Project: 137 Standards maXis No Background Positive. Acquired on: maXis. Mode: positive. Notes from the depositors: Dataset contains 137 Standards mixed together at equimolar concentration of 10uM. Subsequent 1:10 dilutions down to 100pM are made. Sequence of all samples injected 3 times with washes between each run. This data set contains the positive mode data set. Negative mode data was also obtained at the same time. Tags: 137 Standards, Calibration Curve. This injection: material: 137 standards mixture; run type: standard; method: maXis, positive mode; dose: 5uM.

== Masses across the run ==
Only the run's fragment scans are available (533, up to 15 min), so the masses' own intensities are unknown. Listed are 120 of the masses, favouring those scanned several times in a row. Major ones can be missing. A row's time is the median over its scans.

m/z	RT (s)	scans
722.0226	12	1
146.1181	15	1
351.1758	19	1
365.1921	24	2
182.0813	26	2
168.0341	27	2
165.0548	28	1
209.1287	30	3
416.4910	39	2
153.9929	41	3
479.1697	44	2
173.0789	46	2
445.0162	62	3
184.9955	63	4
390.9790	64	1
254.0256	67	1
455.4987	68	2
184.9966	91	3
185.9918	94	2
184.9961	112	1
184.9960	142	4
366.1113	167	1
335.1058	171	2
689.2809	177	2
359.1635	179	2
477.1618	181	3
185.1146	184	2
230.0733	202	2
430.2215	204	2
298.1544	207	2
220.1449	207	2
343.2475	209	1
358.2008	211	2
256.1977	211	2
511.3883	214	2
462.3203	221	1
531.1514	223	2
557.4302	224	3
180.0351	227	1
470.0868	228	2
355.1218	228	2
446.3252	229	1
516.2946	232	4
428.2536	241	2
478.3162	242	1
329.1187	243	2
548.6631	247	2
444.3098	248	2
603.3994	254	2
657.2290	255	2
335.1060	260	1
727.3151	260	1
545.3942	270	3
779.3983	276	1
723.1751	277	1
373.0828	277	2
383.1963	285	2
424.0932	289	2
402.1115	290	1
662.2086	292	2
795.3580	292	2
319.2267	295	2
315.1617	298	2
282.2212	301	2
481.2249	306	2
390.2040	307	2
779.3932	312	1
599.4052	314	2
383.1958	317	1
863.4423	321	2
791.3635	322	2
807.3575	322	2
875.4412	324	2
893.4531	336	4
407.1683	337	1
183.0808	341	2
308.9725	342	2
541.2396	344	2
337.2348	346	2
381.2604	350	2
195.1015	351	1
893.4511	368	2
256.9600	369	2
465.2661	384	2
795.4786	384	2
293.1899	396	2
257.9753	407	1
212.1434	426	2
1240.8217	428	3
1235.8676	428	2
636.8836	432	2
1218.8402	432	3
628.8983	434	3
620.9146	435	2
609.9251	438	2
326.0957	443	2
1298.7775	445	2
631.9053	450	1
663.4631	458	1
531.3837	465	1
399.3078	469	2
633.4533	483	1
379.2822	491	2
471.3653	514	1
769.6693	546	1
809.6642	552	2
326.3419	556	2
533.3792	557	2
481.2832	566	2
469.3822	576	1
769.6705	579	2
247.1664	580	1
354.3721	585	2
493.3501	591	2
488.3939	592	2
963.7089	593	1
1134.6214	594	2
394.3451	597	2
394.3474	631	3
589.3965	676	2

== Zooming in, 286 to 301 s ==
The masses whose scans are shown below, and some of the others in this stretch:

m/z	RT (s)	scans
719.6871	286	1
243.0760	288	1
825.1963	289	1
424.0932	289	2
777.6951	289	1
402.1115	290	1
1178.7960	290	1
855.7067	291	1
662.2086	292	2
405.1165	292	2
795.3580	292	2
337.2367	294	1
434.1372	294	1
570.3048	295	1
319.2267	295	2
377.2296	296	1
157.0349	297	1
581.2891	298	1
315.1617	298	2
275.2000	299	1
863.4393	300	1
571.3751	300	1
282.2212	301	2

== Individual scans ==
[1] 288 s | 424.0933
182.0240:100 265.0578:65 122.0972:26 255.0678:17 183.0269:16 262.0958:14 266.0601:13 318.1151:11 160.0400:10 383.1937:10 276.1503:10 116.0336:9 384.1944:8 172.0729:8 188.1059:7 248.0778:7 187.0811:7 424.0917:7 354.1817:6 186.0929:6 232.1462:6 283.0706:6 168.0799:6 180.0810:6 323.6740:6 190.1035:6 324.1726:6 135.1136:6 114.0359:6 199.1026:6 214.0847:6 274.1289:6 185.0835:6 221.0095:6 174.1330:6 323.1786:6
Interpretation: oxacillin, Cc1onc(-c2ccccc2)c1C(=O)NC1C(=O)N2C1SC(C)(C)C2C(=O)O or a close isomer (C19H19N3O5S, [M+Na]+). Confidence 1.00. Likely class: Carboxylic acids and derivatives.
Annotated peaks: 116.0336 C4H6NO3+; 122.0972 C8H12N+; 248.0778 C13H11N3NaO+; 265.0578 C13H10N2NaO3+; 276.1503 C18H18N3+; 424.0917 precursor

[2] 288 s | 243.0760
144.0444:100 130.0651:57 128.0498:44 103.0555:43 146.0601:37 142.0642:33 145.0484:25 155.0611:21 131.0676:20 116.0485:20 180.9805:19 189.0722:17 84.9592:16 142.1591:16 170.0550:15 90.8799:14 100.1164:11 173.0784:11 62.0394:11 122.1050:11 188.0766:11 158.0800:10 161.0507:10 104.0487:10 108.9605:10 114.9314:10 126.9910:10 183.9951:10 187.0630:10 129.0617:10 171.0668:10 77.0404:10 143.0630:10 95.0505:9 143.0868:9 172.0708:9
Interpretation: C13H11N2O3+; most likely C13H10N2O3 as [M+H]+. No structure assigned. Confidence 0.77.
Annotated peaks: 103.0555 C8H7+; 104.0487 C7H6N+; 116.0485 C8H6N+; 128.0498 C9H6N+; 130.0651 C9H8N+; 142.0642 C10H8N+; 143.0868 C11H11+ loss of C2N2O3; 144.0444 C9H6NO+ loss of C4H5NO2; 146.0601 C9H8NO+ loss of C4H3NO2; 155.0611 C10H7N2+ loss of C3H4O3

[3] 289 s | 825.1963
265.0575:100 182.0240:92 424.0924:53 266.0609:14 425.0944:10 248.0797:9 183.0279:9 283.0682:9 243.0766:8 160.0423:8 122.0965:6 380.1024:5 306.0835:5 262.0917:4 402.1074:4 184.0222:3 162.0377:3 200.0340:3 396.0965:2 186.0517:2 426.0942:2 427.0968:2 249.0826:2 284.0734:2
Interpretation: Elutes with scan 1, and the two masses fit one molecule, C19H19N3O5S, as [M+Na]+ there and [2M+Na]+ here. [2M+Na]+ of C19H19N3O5S; a weak lead is oxacillin, Cc1onc(-c2ccccc2)c1C(=O)NC1C(=O)N2C1SC(C)(C)C2C(=O)O or something close to it. Another ion of the same compound would help confirm this. Confidence 0.51.
Annotated peaks: 122.0965 C8H12N+; 160.0423 C6H10NO2S+

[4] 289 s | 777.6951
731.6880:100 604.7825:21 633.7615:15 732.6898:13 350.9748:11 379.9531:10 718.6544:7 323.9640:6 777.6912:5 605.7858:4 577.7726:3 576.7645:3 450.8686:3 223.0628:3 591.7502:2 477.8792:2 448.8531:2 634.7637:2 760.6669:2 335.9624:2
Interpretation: Composition C47H94NaO6+; not identified further. Confidence 0.92. Likely class: Carboxylic acids and derivatives.
Annotated peaks: 731.6880 C46H92NaO4+ loss of CH2O2; 777.6912 precursor

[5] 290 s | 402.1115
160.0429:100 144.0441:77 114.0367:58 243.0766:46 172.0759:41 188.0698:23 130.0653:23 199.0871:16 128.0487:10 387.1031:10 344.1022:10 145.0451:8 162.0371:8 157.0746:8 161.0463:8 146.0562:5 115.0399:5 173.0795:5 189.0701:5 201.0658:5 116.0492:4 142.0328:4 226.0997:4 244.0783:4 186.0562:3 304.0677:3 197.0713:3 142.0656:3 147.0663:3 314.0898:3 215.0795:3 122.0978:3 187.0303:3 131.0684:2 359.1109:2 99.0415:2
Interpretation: Comes out with scan 1, and the two masses fit one molecule, C19H19N3O5S, as [M+Na]+ there and [M+H]+ here. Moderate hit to oxacillin, Cc1onc(-c2ccccc2)c1C(=O)NC1C(=O)N2C1SC(C)(C)C2C(=O)O; C19H19N3O5S as [M+H]+. The formula is firmer than the structure.
Annotated peaks: 114.0367 C5H8NS+; 116.0492 C8H6N+; 128.0487 C9H6N+; 130.0653 C9H8N+; 142.0328 C6H8NOS+; 144.0441 C9H6NO+; 160.0429 C6H10NO2S+; 172.0759 C11H10NO+; 186.0562 C11H8NO2+; 188.0698 C11H10NO2+; 199.0871 C12H11N2O+; 243.0766 C13H11N2O3+

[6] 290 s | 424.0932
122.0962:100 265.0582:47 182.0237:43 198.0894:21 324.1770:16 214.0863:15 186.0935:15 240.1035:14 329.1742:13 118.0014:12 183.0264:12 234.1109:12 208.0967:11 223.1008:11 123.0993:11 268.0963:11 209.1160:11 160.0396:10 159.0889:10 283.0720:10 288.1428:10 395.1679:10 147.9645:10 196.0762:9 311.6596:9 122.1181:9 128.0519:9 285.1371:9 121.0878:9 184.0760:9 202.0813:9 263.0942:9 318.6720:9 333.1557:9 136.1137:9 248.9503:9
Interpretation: Best ion formula, uncertain: C19H19N3NaO5S+. Confidence 0.88.
Annotated peaks: 118.0014 C3HN3NaO+; 122.0962 C8H12N+; 128.0519 C6H10NS+; 159.0889 C8H12N2Na+; 208.0967 C11H14NO3+; 240.1035 C15H14NO2+; 265.0582 C13H10N2NaO3+; 285.1371 C18H18N2Na+

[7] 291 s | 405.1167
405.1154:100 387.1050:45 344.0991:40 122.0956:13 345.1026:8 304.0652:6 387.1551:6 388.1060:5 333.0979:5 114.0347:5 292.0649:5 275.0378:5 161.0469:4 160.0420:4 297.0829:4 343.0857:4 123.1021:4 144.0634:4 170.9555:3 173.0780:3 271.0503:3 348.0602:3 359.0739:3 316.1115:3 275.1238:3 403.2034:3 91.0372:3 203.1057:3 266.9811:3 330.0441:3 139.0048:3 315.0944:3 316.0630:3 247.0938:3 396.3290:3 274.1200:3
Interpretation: [M+H]+ of C19H15F3N4O3: Tosufloxacin, NC1CCN(c2nc3c(cc2F)c(=O)c(C(=O)O)cn3-c2ccc(F)cc2F)C1. Confidence 1.00.
Ranked candidates for C19H15F3N4O3 [M+H]+: Tosufloxacin, NC1CCN(c2nc3c(cc2F)c(=O)c(C(=O)O)cn3-c2ccc(F)cc2F)C1: 1.00; something else: 0.00
Annotated peaks: 122.0956 C8H12N+; 271.0503 C14H8FN2O3+; 274.1200 C14H16N3O3+; 333.0979 C16H12F3N4O+ loss of C3H4O2; 343.0857 C18H13F2N2O3+ loss of CH3FN2; 344.0991 C18H13F3N3O+ loss of CH3NO2; 348.0602 C16H9F3N3O3+ loss of C3H7N; 359.0739 C17H10F3N4O2+ loss of C2H6O; 387.1050 C19H14F3N4O2+ loss of H2O; 405.1154 precursor

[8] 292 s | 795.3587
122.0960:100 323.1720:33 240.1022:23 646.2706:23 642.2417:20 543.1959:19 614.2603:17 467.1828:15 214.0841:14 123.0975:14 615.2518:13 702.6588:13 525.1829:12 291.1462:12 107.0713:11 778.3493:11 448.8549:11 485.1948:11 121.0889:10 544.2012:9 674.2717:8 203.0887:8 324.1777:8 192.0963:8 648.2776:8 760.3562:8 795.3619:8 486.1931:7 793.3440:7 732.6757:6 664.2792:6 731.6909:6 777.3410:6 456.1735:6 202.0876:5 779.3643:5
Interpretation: Best ion formula, uncertain: C44H51N4O10+. Confidence 0.63.
Ranked candidates for C44H50N4O10 [M+H]+: CCC1=CC2CN(C1)Cc1c([nH]c3ccccc13)C(C(=O)OC)(c1cc3c(cc1OC)N(C)C1C(O)(C(=O)O)C(OC(C)=O)C4(CC(=O)O)C=CCN5CCC31C54)C2 (in silico): 0.10; CCC1=CC2CN(C1)Cc1c([nH]c3ccccc13)C(C(=O)OC)(c1cc3c(cc1OC)N(C)C1C(O)(C(=O)O)C(OC(=O)C(=O)O)C4(CC)C=CCN5CCC31C54)C2 (in silico): 0.04; something else: 0.86
Annotated peaks: 107.0713 C4H11O3+; 122.0960 C8H12N+; 192.0963 C6H14N3O4+; 202.0876 C12H12NO2+; 240.1022 C15H14NO2+; 486.1931 C29H28NO6+; 525.1829 C27H29N2O9+; 614.2603 C38H36N3O5+; 642.2417 C35H36N3O9+; 664.2792 C42H38N3O5+; 795.3619 precursor

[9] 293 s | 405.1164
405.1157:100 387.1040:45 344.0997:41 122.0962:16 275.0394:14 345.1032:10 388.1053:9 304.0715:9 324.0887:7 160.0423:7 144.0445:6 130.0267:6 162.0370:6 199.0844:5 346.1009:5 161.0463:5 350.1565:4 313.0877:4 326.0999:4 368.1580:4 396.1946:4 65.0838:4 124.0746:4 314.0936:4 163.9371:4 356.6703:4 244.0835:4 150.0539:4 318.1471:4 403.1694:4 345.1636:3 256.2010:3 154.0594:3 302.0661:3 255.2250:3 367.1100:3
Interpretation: [M+H]+ of C19H15F3N4O3: Tosufloxacin, NC1CCN(c2nc3c(cc2F)c(=O)c(C(=O)O)cn3-c2ccc(F)cc2F)C1. Confidence 1.00.
Ranked candidates for C19H15F3N4O3 [M+H]+: Tosufloxacin, NC1CCN(c2nc3c(cc2F)c(=O)c(C(=O)O)cn3-c2ccc(F)cc2F)C1: 1.00; something else: 0.00
Annotated peaks: 150.0539 C8H8NO2+; 154.0594 C4H7F3N3+; 304.0715 C15H9F3N3O+; 314.0936 C16H13FN3O3+ loss of C3H3F2N; 344.0997 C18H13F3N3O+ loss of CH3NO2; 346.1009 C17H14F2N3O3+ loss of C2H2FN; 387.1040 C19H14F3N4O2+ loss of H2O; 405.1157 precursor

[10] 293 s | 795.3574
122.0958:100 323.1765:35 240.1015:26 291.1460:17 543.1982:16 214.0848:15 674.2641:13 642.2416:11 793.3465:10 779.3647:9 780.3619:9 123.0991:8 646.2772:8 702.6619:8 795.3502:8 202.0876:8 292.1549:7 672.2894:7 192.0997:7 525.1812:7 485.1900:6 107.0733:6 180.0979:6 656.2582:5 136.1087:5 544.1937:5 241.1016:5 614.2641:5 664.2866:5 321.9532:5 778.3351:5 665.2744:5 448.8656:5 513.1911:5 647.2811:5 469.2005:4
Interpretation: C44H51N4O10+; most likely C44H50N4O10 as [M+H]+. No structure assigned. Confidence 0.80.
Annotated peaks: 122.0958 C8H12N+; 136.1087 C4H14N3O2+; 180.0979 C5H14N3O4+; 202.0876 C12H12NO2+; 240.1015 C15H14NO2+; 292.1549 C16H22NO4+; 525.1812 C29H25N4O6+; 642.2416 C35H36N3O9+; 778.3351 C44H48N3O10+ loss of NH3

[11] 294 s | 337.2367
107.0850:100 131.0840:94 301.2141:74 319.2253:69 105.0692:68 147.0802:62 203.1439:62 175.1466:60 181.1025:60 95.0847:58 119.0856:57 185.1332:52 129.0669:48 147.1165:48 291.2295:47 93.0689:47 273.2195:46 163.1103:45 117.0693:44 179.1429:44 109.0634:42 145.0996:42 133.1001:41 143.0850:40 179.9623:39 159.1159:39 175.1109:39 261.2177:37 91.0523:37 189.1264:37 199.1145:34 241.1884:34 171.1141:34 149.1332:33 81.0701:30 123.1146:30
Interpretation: Composition C20H33O4+; not identified further. Confidence 1.00.
Ranked candidates: Prostaglandin A1, CCCCCC(O)C=CC1C=CC(=O)C1CCCCCCC(=O)O as [M+H]+: 0.48; CCCCCC(O)C=CC1=C(CCCCCCC(=O)O)CCC1=O as [M+H]+: 0.05; alprostadil, CCCCCC(O)C=CC1C(O)CC(=O)C1CCCCCCC(=O)O as [M+H-H2O]+: 0.03; something else: 0.44
Annotated peaks: 81.0701 C6H9+; 93.0689 C7H9+; 95.0847 C7H11+; 105.0692 C8H9+; 107.0850 C8H11+; 109.0634 C7H9O+; 117.0693 C9H9+; 119.0856 C9H11+; 133.1001 C10H13+; 143.0850 C11H11+; 147.0802 C10H11O+; 147.1165 C11H15+; 149.1332 C11H17+; 159.1159 C12H15+; 163.1103 C11H15O+; 175.1109 C12H15O+; 175.1466 C13H19+; 179.1429 C12H19O+; 181.1025 C14H13+; 185.1332 C14H17+; 189.1264 C13H17O+; 203.1439 C14H19O+; 273.2195 C19H29O+ loss of CH2O2 + H2O; 291.2295 C19H31O2+ loss of CH2O2; 301.2141 C20H29O2+ loss of 2 H2O; 319.2253 C20H31O3+ loss of H2O

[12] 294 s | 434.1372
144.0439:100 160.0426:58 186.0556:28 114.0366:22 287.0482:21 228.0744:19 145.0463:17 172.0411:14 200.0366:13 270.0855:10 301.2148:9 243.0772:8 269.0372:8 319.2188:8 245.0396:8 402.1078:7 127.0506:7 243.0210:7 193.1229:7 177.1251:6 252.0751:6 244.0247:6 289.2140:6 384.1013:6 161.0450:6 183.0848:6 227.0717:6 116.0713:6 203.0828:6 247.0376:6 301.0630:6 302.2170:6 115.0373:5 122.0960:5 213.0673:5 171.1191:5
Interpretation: [M+H]+ of C20H23N3O6S; a weak lead is COC(=O)C(NC(=O)c1c(-c2ccccc2)noc1C)C1NC(C(=O)O)C(C)(C)S1 or something close to it. Confidence 0.51.
Ranked candidates for C20H23N3O6S [M+H]+: COC(=O)C(NC(=O)c1c(-c2ccccc2)noc1C)C1NC(C(=O)O)C(C)(C)S1: 0.43; something else: 0.57
Annotated peaks: 114.0366 C5H8NS+; 116.0713 C5H10NO2+; 122.0960 C8H12N+; 127.0506 C5H7N2O2+; 144.0439 C9H6NO+; 160.0426 C6H10NO2S+; 171.1191 C10H19S+; 172.0411 C7H10NO2S+; 193.1229 C12H17O2+; 200.0366 C8H10NO3S+; 203.0828 C11H11N2O2+; 243.0210 C12H7N2O2S+; 243.0772 C13H11N2O3+; 247.0376 C8H11N2O5S+; 252.0751 C14H10N3O2+; 269.0372 C14H9N2O2S+; 270.0855 C14H12N3O3+; 287.0482 C14H11N2O3S+; 384.1013 C19H18N3O4S+

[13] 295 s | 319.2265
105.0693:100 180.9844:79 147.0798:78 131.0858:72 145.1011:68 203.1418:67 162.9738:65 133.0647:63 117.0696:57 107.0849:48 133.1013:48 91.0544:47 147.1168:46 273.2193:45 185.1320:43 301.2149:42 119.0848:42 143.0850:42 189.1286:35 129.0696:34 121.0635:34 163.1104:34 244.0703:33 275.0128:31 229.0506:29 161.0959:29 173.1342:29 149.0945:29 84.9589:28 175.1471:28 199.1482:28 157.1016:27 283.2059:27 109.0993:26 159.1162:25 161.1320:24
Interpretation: Composition C20H31O3+; not identified further. Confidence 1.00.
Annotated peaks: 91.0544 C7H7+; 105.0693 C8H9+; 107.0849 C8H11+; 117.0696 C9H9+; 119.0848 C9H11+; 121.0635 C8H9O+; 129.0696 C10H9+; 131.0858 C10H11+; 133.0647 C9H9O+; 133.1013 C10H13+; 143.0850 C11H11+; 145.1011 C11H13+; 147.0798 C10H11O+; 147.1168 C11H15+; 157.1016 C12H13+; 159.1162 C12H15+; 161.0959 C11H13O+; 161.1320 C12H17+; 163.1104 C11H15O+; 175.1471 C13H19+; 185.1320 C14H17+; 189.1286 C13H17O+; 199.1482 C15H19+; 203.1418 C14H19O+; 273.2193 C19H29O+ loss of CH2O2; 283.2059 C20H27O+ loss of 2 H2O; 301.2149 C20H29O2+ loss of H2O

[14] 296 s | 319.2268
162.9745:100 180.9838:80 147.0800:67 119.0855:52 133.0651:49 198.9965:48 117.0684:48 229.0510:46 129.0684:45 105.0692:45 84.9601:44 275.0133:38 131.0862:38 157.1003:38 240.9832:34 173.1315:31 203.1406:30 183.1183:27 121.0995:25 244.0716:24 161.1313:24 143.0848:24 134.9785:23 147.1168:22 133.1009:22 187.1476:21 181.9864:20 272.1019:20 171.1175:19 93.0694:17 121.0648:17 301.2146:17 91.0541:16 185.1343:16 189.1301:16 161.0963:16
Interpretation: Precursor loses H2O to 301.2146. By mass alone: 171.1175 C13H15+, 147.1168 C11H15+, 133.1009 C10H13+, 131.0862 C10H11+, 119.0855 C9H11+, 91.0541 C7H7+.

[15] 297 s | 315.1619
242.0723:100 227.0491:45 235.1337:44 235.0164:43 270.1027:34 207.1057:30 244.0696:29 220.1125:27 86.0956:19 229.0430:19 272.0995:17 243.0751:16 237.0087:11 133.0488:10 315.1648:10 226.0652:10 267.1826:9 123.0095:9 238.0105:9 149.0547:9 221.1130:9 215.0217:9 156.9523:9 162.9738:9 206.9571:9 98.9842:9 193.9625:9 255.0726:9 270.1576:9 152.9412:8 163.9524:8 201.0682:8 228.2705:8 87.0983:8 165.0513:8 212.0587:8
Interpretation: [M+H]+ of C19H23ClN2; best candidate, uncertain: Clomipramine, CN(C)CCCN1c2ccccc2CCc2ccc(Cl)cc21. Confidence 0.56. Likely class: Benzazepines.
Ranked candidates for C19H23ClN2 [M+H]+: Clomipramine, CN(C)CCCN1c2ccccc2CCc2ccc(Cl)cc21: 0.56; something else: 0.44
Annotated peaks: 86.0956 C5H12N+; 242.0723 C15H13ClN+ loss of C4H11N; 270.1027 C17H17ClN+ loss of C2H7N; 315.1648 precursor

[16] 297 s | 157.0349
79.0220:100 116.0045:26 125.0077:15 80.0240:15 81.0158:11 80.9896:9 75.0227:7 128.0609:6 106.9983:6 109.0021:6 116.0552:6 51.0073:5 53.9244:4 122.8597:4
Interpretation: Composition C4H13O2S2+; not identified further. Confidence 0.99.
Annotated peaks: 79.0220 C2H7OS+ loss of C2H6OS; 106.9983 C3H7S2+; 125.0077 C3H9OS2+ loss of CH4O

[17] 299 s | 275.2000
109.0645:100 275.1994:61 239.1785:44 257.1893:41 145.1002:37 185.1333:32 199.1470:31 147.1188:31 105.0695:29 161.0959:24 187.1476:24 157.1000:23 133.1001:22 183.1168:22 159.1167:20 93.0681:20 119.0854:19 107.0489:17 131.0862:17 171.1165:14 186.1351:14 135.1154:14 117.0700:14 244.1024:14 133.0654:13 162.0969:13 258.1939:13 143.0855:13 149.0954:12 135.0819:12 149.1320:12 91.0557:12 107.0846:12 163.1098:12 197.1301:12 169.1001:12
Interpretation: Composition C18H27O2+; not identified further. Confidence 1.00.
Annotated peaks: 105.0695 C8H9+; 107.0489 C7H7O+; 107.0846 C8H11+; 109.0645 C7H9O+; 117.0700 C9H9+; 119.0854 C9H11+; 131.0862 C10H11+; 133.0654 C9H9O+; 133.1001 C10H13+; 135.1154 C10H15+; 143.0855 C11H11+; 145.1002 C11H13+; 149.0954 C10H13O+; 149.1320 C11H17+; 157.1000 C12H13+; 159.1167 C12H15+; 161.0959 C11H13O+; 171.1165 C13H15+; 185.1333 C14H17+ loss of C4H10O2; 187.1476 C14H19+ loss of C4H8O2; 199.1470 C15H19+ loss of C3H8O2; 239.1785 C18H23+ loss of 2 H2O; 257.1893 C18H25O+ loss of H2O; 275.1994 precursor

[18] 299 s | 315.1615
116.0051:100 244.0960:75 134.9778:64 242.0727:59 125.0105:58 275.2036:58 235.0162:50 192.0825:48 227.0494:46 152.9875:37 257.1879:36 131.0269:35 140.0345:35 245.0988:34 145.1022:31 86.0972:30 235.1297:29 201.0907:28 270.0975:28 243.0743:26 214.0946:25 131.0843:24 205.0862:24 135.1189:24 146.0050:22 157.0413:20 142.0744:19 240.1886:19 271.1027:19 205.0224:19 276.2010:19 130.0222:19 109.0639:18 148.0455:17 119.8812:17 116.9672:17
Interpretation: Composition C19H24ClN2+; not identified further. A better scan would help confirm this. Much of the strong signal is not assigned to this ion.

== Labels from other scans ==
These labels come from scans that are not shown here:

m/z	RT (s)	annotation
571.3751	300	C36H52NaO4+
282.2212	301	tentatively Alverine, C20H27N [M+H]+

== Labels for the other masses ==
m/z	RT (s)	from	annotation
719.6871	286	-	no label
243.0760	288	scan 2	probably C13H10N2O3 [M+H]+
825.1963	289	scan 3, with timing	probably [2M+Na]+ of the molecule that gives 424.0932 (oxacillin or an isomer)
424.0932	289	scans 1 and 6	oxacillin or an isomer, C19H19N3O5S [M+Na]+
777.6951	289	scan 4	C47H94NaO6+
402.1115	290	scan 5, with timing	probably [M+H]+ of the molecule that gives 424.0932 (oxacillin or an isomer)
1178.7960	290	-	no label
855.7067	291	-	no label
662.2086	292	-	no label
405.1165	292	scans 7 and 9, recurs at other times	Tosufloxacin, C19H15F3N4O3 [M+H]+ (perhaps background, or a peak's tail)
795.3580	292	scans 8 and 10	probably C44H50N4O10 [M+H]+
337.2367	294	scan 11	C20H33O4+
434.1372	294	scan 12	tentatively COC(=O)C(NC(=O)c1c(-c2ccccc2)noc1C)C1NC(C(=O)O)C(C)(C)S1 or an isomer, C20H23N3O6S [M+H]+
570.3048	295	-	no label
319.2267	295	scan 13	C20H31O3+
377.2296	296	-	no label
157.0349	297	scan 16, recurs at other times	C4H13O2S2+ (perhaps background, or a peak's tail)
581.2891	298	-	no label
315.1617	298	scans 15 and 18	tentatively Clomipramine, C19H23ClN2 [M+H]+
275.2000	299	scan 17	C18H27O2+
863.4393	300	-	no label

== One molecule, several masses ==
- At 289 s, 3 masses probably come from one molecule, oxacillin or an isomer (C19H19N3O5S): 424.0932 [M+Na]+, 402.1115 [M+H]+ and 825.1963 [2M+Na]+.